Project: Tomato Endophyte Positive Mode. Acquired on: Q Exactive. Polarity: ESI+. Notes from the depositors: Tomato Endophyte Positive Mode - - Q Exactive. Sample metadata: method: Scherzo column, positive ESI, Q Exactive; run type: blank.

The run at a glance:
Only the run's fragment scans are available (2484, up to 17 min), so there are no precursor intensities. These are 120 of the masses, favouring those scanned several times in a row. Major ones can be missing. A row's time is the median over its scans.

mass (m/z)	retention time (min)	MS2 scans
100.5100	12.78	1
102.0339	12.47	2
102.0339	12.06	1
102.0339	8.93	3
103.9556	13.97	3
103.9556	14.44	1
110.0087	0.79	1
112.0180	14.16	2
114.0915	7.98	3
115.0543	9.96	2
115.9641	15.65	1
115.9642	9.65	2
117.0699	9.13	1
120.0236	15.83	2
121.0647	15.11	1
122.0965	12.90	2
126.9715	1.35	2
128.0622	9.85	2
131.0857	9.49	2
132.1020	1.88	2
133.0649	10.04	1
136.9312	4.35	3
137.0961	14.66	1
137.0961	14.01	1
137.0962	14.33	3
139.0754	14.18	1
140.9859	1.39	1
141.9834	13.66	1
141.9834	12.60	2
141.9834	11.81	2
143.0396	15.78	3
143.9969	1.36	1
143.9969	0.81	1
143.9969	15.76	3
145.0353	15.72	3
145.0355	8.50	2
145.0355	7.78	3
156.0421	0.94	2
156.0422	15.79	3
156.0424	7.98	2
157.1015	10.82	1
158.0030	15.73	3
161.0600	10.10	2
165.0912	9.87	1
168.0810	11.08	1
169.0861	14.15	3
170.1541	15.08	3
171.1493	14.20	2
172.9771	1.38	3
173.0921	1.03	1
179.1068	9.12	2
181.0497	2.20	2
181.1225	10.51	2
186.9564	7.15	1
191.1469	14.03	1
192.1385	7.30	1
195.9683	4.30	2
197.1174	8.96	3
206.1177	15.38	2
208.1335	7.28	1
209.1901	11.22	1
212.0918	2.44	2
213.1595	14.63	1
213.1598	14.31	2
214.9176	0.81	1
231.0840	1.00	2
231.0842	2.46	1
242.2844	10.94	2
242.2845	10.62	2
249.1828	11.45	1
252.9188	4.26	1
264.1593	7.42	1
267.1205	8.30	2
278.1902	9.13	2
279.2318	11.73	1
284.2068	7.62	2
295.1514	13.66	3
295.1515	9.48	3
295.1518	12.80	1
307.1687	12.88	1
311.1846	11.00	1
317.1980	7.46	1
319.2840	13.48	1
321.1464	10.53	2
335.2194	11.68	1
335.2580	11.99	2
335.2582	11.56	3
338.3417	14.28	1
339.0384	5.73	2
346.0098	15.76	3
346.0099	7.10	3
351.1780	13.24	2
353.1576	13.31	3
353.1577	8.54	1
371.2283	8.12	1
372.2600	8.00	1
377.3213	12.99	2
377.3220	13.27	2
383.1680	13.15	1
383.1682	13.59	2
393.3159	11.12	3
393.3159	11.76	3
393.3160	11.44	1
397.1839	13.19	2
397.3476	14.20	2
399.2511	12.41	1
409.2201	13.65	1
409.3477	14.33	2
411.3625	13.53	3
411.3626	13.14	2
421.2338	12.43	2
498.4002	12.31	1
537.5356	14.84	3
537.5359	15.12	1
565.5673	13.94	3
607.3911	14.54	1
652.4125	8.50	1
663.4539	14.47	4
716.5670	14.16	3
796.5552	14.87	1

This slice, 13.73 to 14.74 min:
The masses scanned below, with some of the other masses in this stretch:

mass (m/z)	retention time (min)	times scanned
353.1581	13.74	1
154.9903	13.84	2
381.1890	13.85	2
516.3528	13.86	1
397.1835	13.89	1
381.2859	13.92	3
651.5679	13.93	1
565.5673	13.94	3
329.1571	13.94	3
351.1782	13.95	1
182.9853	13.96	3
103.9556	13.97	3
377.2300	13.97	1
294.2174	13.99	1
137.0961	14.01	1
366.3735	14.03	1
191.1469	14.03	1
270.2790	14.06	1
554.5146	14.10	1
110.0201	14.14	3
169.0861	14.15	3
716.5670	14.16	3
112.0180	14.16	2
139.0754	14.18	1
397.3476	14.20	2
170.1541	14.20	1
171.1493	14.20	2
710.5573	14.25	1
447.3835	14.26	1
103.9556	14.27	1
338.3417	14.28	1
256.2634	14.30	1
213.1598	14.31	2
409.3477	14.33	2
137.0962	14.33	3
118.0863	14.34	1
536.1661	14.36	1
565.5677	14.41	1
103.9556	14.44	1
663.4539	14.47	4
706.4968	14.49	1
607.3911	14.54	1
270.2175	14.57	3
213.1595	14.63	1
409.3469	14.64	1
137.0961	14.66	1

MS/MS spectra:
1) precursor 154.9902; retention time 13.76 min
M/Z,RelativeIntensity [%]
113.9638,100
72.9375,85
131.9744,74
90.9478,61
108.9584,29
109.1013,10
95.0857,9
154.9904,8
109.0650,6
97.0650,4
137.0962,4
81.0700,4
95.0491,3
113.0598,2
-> Likely inorganic or metal-containing ion.

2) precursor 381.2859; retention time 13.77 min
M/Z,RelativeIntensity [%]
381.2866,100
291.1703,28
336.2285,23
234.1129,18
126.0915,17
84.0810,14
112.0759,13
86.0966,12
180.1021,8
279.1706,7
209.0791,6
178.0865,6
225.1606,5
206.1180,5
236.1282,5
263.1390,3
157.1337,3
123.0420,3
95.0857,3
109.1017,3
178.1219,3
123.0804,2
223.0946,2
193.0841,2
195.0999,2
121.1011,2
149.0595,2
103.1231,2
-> Best ion formula, uncertain: C20H37N4O3+. A better scan would help confirm this.
Candidates for C20H36N4O3 [M+H]+, with the chance of each:
- CCCCN1C(=O)C(CC(=O)NCCCN(C)C)CC(C(=O)N(C)C)=C1C 0.25
- none of these 0.75
Annotated peaks:
- 84.0810 C5H10N+
- 86.0966 C5H12N+
- 95.0857 C7H11+
- 103.1231 C5H15N2+
- 109.1017 C8H13+
- 112.0759 C6H10NO+
- 121.1011 C9H13+
- 123.0804 C8H11O+
- 126.0915 C7H12NO+
- 149.0595 C9H9O2+
- 157.1337 C8H17N2O+
- 178.0865 C10H12NO2+
- 180.1021 C10H14NO2+
- 206.1180 C12H16NO2+
- 209.0791 C9H11N3O3+•
- 225.1606 C12H21N2O2+
- 236.1282 C13H18NO3+
- 279.1706 C15H23N2O3+
- 336.2285 C18H30N3O3+ (C2H7N lost)
- 381.2866 C20H37N4O3+ precursor

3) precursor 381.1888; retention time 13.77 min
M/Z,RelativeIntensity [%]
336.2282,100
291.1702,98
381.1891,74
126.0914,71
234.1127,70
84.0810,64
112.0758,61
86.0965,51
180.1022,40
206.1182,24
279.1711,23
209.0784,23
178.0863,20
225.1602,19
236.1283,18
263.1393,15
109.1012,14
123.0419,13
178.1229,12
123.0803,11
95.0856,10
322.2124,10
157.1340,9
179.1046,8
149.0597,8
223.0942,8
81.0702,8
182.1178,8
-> Fragments with one fitting formula: 157.1340 C8H17N2O+, 109.1012 C8H13+, 95.0856 C7H11+, 86.0965 C5H12N+, 84.0810 C5H10N+, 81.0702 C6H9+. Possible markers: 86.0965 (leucine or isoleucine immonium), 84.0810 (lysine or pipecolate immonium).

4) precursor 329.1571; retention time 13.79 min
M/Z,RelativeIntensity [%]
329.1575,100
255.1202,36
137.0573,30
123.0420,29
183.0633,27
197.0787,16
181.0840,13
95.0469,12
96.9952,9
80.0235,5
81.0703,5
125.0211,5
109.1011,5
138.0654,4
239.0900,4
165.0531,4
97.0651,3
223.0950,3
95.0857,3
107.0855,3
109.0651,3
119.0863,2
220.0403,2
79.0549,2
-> C14H26NaO7+; most likely C14H26O7 as [M+Na]+. No structure assigned.
Annotated peaks:
- 79.0549 C6H7+
- 81.0703 C6H9+
- 95.0469 C4H8NaO+
- 95.0857 C7H11+
- 97.0651 C6H9O+
- 107.0855 C8H11+
- 109.0651 C7H9O+
- 109.1011 C8H13+
- 119.0863 C9H11+
- 123.0420 C5H8NaO2+
- 125.0211 C4H6NaO3+
- 137.0573 C6H10NaO2+
- 165.0531 C7H10NaO3+
- 181.0840 C8H14NaO3+
- 183.0633 C7H12NaO4+
- 197.0787 C8H14NaO4+
- 223.0950 C10H16NaO4+
- 239.0900 C10H16NaO5+ (C4H10O2 lost)
- 255.1202 C11H20NaO5+ (C3H6O2 lost)
- 329.1575 C14H26NaO7+ precursor

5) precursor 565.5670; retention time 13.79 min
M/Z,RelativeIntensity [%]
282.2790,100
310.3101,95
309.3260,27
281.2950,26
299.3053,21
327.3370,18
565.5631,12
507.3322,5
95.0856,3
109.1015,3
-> Likely N-[2-(hexadecanoylamino)ethyl]octadecanamide, CCCCCCCCCCCCCCCCCC(=O)NCCNC(=O)CCCCCCCCCCCCCCC or a close isomer (C36H72N2O2, [M+H]+). Class: Fatty Acyls.
Annotated peaks:
- 281.2950 C18H37N2+
- 282.2790 C18H36NO+
- 299.3053 C18H39N2O+
- 309.3260 C20H41N2+
- 310.3101 C20H40NO+
- 327.3370 C20H43N2O+
- 565.5631 C36H73N2O2+ precursor

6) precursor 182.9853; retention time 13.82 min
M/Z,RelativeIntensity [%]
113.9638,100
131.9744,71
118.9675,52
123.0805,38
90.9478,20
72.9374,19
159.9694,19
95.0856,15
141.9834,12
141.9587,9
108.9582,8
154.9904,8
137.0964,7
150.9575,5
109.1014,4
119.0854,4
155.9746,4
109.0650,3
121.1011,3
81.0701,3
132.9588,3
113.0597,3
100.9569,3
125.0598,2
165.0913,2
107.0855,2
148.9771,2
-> Likely inorganic or metal-containing ion.

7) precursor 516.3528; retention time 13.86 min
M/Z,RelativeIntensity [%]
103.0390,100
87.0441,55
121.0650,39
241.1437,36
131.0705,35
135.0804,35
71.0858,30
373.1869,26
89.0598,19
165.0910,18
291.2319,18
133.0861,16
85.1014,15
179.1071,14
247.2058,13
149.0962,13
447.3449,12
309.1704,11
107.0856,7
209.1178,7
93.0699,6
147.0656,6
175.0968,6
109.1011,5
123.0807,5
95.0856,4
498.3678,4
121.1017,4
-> Tentatively CCCCCCCCCc1ccc(OCCOCCOCCOCCOCCOCC(=O)O)cc1 or a related isomer (C27H46O8, [M+NH4]+).
Candidates for C27H46O8 [M+NH4]+, with the chance of each:
- CCCCCCCCCc1ccc(OCCOCCOCCOCCOCCOCC(=O)O)cc1 0.42
- CCC(C)CCC(CC)c1ccc(OCCOCCOCCOCCOCCOCC(=O)O)cc1 0.08
- none of these 0.50
Annotated peaks:
- 71.0858 C5H11+
- 85.1014 C6H13+
- 87.0441 C4H7O2+
- 93.0699 C7H9+
- 95.0856 C7H11+
- 103.0390 C4H7O3+
- 107.0856 C8H11+
- 109.1011 C8H13+
- 121.0650 C8H9O+
- 121.1017 C9H13+
- 123.0807 C8H11O+
- 131.0705 C6H11O3+
- 135.0804 C9H11O+
- 147.0656 C6H11O4+
- 149.0962 C10H13O+
- 165.0910 C10H13O2+
- 175.0968 C8H15O4+
- 179.1071 C11H15O2+
- 209.1178 C12H17O3+
- 241.1437 C13H21O4+
- 247.2058 C17H27O+
- 291.2319 C19H31O2+
- 373.1869 C18H29O8+

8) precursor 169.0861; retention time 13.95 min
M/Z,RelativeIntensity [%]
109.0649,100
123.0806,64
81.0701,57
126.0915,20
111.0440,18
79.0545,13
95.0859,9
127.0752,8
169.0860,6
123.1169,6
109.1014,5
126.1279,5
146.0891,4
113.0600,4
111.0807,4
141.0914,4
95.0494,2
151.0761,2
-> C9H13O3+; most likely C9H12O3 as [M+H]+. No structure assigned.
Candidates for C9H12O3 [M+H]+, with the chance of each:
- 3-methyl-2-(3-oxobutyl)-2H-furan-5-one, CC(=O)CCC1OC(=O)C=C1C 0.27
- 3,5-dimethyl-5-(2-oxopropyl)furan-2-one, CC(=O)CC1(C)C=C(C)C(=O)O1 0.14
- CC(=O)CCC1=C(C)COC1=O (in silico) 0.05
- none of these 0.54
Annotated peaks:
- 79.0545 C6H7+ (C3H6O3 lost)
- 81.0701 C6H9+ (C3H4O3 lost)
- 95.0859 C7H11+ (C2H2O3 lost)
- 109.0649 C7H9O+ (C2H4O2 lost)
- 111.0440 C6H7O2+ (C3H6O lost)
- 113.0600 C6H9O2+ (C3H4O lost)
- 123.0806 C8H11O+ (CH2O2 lost)
- 127.0752 C7H11O2+ (C2H2O lost)
- 169.0860 C9H13O3+ precursor

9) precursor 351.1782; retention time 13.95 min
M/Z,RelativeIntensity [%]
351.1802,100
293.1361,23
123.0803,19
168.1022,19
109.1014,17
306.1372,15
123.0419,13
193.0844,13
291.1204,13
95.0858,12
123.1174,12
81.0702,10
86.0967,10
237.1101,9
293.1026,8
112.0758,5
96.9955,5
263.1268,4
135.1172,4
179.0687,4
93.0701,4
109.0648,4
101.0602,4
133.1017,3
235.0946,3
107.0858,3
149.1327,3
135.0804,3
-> Fragments with one fitting formula: 149.1327 C11H17+, 135.1172 C10H15+, 133.1017 C10H13+, 123.1174 C9H15+, 112.0758 C6H10NO+, 109.1014 C8H13+, 107.0858 C8H11+, 101.0602 C5H9O2+, 95.0858 C7H11+, 93.0701 C7H9+, 86.0967 C5H12N+, 81.0702 C6H9+. Possible markers: 86.0967 (leucine or isoleucine immonium).

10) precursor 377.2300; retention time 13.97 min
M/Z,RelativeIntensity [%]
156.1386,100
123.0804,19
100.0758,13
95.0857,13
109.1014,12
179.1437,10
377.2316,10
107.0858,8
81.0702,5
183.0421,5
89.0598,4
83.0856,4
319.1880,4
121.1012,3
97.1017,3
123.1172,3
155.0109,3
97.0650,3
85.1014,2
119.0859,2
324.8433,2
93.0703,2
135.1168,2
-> Best ion formula, uncertain: C20H34NaO5+. This ion alone may not settle the call.

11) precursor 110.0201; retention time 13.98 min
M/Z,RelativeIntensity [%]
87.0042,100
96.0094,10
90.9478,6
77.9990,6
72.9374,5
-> Likely inorganic or metal-containing ion.

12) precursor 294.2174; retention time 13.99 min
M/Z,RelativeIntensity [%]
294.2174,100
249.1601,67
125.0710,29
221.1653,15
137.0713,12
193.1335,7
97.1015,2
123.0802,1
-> Mass differences fit C2H7N to 249.1601. Ranked ion formulas (unconfirmed): C16H28N3O2+, score 0.90. Top candidate: [M+H]+ of C16H27N3O2. If C16H28N3O2+: fragments: 249.1601 C14H21N2O2+, 221.1653 C13H21N2O+, 193.1335 C11H17N2O+, 137.0713 C7H9N2O+, 125.0710 C6H9N2O+.

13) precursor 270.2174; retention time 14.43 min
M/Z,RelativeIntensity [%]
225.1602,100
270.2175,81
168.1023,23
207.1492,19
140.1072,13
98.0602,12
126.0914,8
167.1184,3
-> C14H28N3O2+; most likely C14H27N3O2 as [M+H]+. No structure assigned.
Annotated peaks:
- 98.0602 C5H8NO+
- 126.0914 C7H12NO+
- 140.1072 C8H14NO+
- 168.1023 C9H14NO2+
- 207.1492 C12H19N2O+
- 225.1602 C12H21N2O2+ (C2H7N lost)
- 270.2175 C14H28N3O2+ precursor

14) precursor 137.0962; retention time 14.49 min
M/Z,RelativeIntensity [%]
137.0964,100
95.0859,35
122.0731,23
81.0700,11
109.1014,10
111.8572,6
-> C9H13O+; most likely C9H12O as [M+H]+. No structure assigned.
Candidates for C9H12O [M+H]+, with the chance of each:
- Mesitol, Cc1cc(C)c(O)c(C)c1 0.26
- 4-Isopropylphenol, CC(C)c1ccc(O)cc1 0.05
- 3,4,5-trimethylphenol, Cc1cc(O)cc(C)c1C 0.03
- none of these 0.66
Annotated peaks:
- 81.0700 C6H9+ (C3H4O lost)
- 95.0859 C7H11+ (C2H2O lost)
- 109.1014 C8H13+ (CO lost)
- 122.0731 C8H10O+•
- 137.0964 C9H13O+ precursor

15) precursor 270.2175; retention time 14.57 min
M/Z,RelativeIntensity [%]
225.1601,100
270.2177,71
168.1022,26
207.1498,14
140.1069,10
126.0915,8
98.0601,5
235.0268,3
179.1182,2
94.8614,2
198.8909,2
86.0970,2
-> C14H28N3O2+; most likely C14H27N3O2 as [M+H]+. No structure assigned.
Annotated peaks:
- 98.0601 C5H8NO+
- 126.0915 C7H12NO+
- 140.1069 C8H14NO+
- 168.1022 C9H14NO2+
- 207.1498 C12H19N2O+
- 225.1601 C12H21N2O2+ (C2H7N lost)
- 270.2177 C14H28N3O2+ precursor

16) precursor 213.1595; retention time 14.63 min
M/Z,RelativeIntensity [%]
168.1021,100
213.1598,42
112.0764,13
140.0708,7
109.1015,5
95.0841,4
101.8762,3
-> C11H21N2O2+; most likely C11H20N2O2 as [M+H]+. No structure assigned.
Annotated peaks:
- 109.1015 C8H13+
- 112.0764 C6H10NO+
- 140.0708 C7H10NO2+ (C4H11N lost)
- 168.1021 C9H14NO2+ (C2H7N lost)
- 213.1598 C11H21N2O2+ precursor

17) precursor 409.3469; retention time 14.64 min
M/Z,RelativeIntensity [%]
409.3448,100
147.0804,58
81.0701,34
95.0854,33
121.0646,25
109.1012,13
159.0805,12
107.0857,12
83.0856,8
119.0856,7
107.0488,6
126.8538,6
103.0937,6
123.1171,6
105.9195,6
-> Best ion formula, uncertain: C29H45O+.
Annotated peaks:
- 81.0701 C6H9+
- 83.0856 C6H11+
- 95.0854 C7H11+
- 107.0488 C7H7O+
- 107.0857 C8H11+
- 109.1012 C8H13+
- 119.0856 C9H11+
- 121.0646 C8H9O+
- 123.1171 C9H15+
- 147.0804 C10H11O+
- 159.0805 C11H11O+
- 409.3448 C29H45O+ precursor

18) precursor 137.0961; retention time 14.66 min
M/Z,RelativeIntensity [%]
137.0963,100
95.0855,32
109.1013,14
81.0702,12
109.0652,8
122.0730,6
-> The ion is C9H13O+.
Annotated peaks:
- 81.0702 C6H9+ (C3H4O lost)
- 95.0855 C7H11+ (C2H2O lost)
- 109.0652 C7H9O+ (C2H4 lost)
- 109.1013 C8H13+ (CO lost)
- 122.0730 C8H10O+•
- 137.0963 C9H13O+ precursor

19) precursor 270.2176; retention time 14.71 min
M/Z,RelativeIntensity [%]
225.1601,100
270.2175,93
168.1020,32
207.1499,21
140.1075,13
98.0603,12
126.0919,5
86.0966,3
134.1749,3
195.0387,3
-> C14H28N3O2+; most likely C14H27N3O2 as [M+H]+. No structure assigned.
Annotated peaks:
- 98.0603 C5H8NO+
- 126.0919 C7H12NO+
- 140.1075 C8H14NO+
- 168.1020 C9H14NO2+
- 207.1499 C12H19N2O+
- 225.1601 C12H21N2O2+ (C2H7N lost)
- 270.2175 C14H28N3O2+ precursor

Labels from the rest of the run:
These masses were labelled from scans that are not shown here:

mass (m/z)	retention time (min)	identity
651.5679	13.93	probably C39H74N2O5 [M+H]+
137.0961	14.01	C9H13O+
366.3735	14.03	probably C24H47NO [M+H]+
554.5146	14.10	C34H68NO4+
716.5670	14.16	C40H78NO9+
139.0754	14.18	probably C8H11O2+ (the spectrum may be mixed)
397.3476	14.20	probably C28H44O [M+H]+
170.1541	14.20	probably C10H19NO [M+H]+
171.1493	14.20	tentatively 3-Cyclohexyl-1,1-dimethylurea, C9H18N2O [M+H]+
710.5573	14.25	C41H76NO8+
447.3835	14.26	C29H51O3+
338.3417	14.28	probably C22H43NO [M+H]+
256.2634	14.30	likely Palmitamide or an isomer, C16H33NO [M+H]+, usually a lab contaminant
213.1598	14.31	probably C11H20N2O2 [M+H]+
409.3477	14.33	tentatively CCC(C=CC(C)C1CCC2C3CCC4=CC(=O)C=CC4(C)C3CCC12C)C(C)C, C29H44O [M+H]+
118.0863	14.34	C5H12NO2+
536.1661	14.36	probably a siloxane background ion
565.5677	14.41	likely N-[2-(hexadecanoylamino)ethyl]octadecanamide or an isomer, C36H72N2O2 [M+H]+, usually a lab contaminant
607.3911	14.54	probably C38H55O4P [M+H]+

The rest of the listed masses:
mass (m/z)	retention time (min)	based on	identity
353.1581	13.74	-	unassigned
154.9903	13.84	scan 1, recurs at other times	probably an inorganic or metal-containing ion (perhaps background, or a peak's tail)
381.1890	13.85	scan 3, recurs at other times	unassigned (perhaps background, or a peak's tail)
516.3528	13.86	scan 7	tentatively CCCCCCCCCc1ccc(OCCOCCOCCOCCOCCOCC(=O)O)cc1 or an isomer, C27H46O8 [M+NH4]+, usually a lab contaminant
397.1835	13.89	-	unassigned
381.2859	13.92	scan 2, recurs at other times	tentatively C20H37N4O3+ (perhaps background, or a peak's tail)
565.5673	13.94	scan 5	likely N-[2-(hexadecanoylamino)ethyl]octadecanamide or an isomer, C36H72N2O2 [M+H]+, usually a lab contaminant
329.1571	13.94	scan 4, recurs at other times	probably C14H26O7 [M+Na]+ (perhaps background, or a peak's tail)
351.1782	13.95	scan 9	unassigned
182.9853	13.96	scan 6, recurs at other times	probably an inorganic or metal-containing ion (perhaps background, or a peak's tail)
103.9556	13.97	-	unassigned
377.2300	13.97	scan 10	tentatively C20H34NaO5+
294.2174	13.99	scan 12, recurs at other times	unassigned (perhaps background, or a peak's tail)
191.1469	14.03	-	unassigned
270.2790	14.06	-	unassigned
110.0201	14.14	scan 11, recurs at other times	probably an inorganic or metal-containing ion (perhaps background, or a peak's tail)
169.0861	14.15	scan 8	probably C9H12O3 [M+H]+
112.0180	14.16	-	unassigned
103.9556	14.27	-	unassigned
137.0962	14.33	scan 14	probably C9H12O [M+H]+
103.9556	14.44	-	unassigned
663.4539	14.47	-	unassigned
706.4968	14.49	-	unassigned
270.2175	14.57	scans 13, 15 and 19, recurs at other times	probably C14H27N3O2 [M+H]+ (perhaps background, or a peak's tail)
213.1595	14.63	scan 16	probably C11H20N2O2 [M+H]+
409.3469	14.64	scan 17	tentatively C29H45O+
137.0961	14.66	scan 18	C9H13O+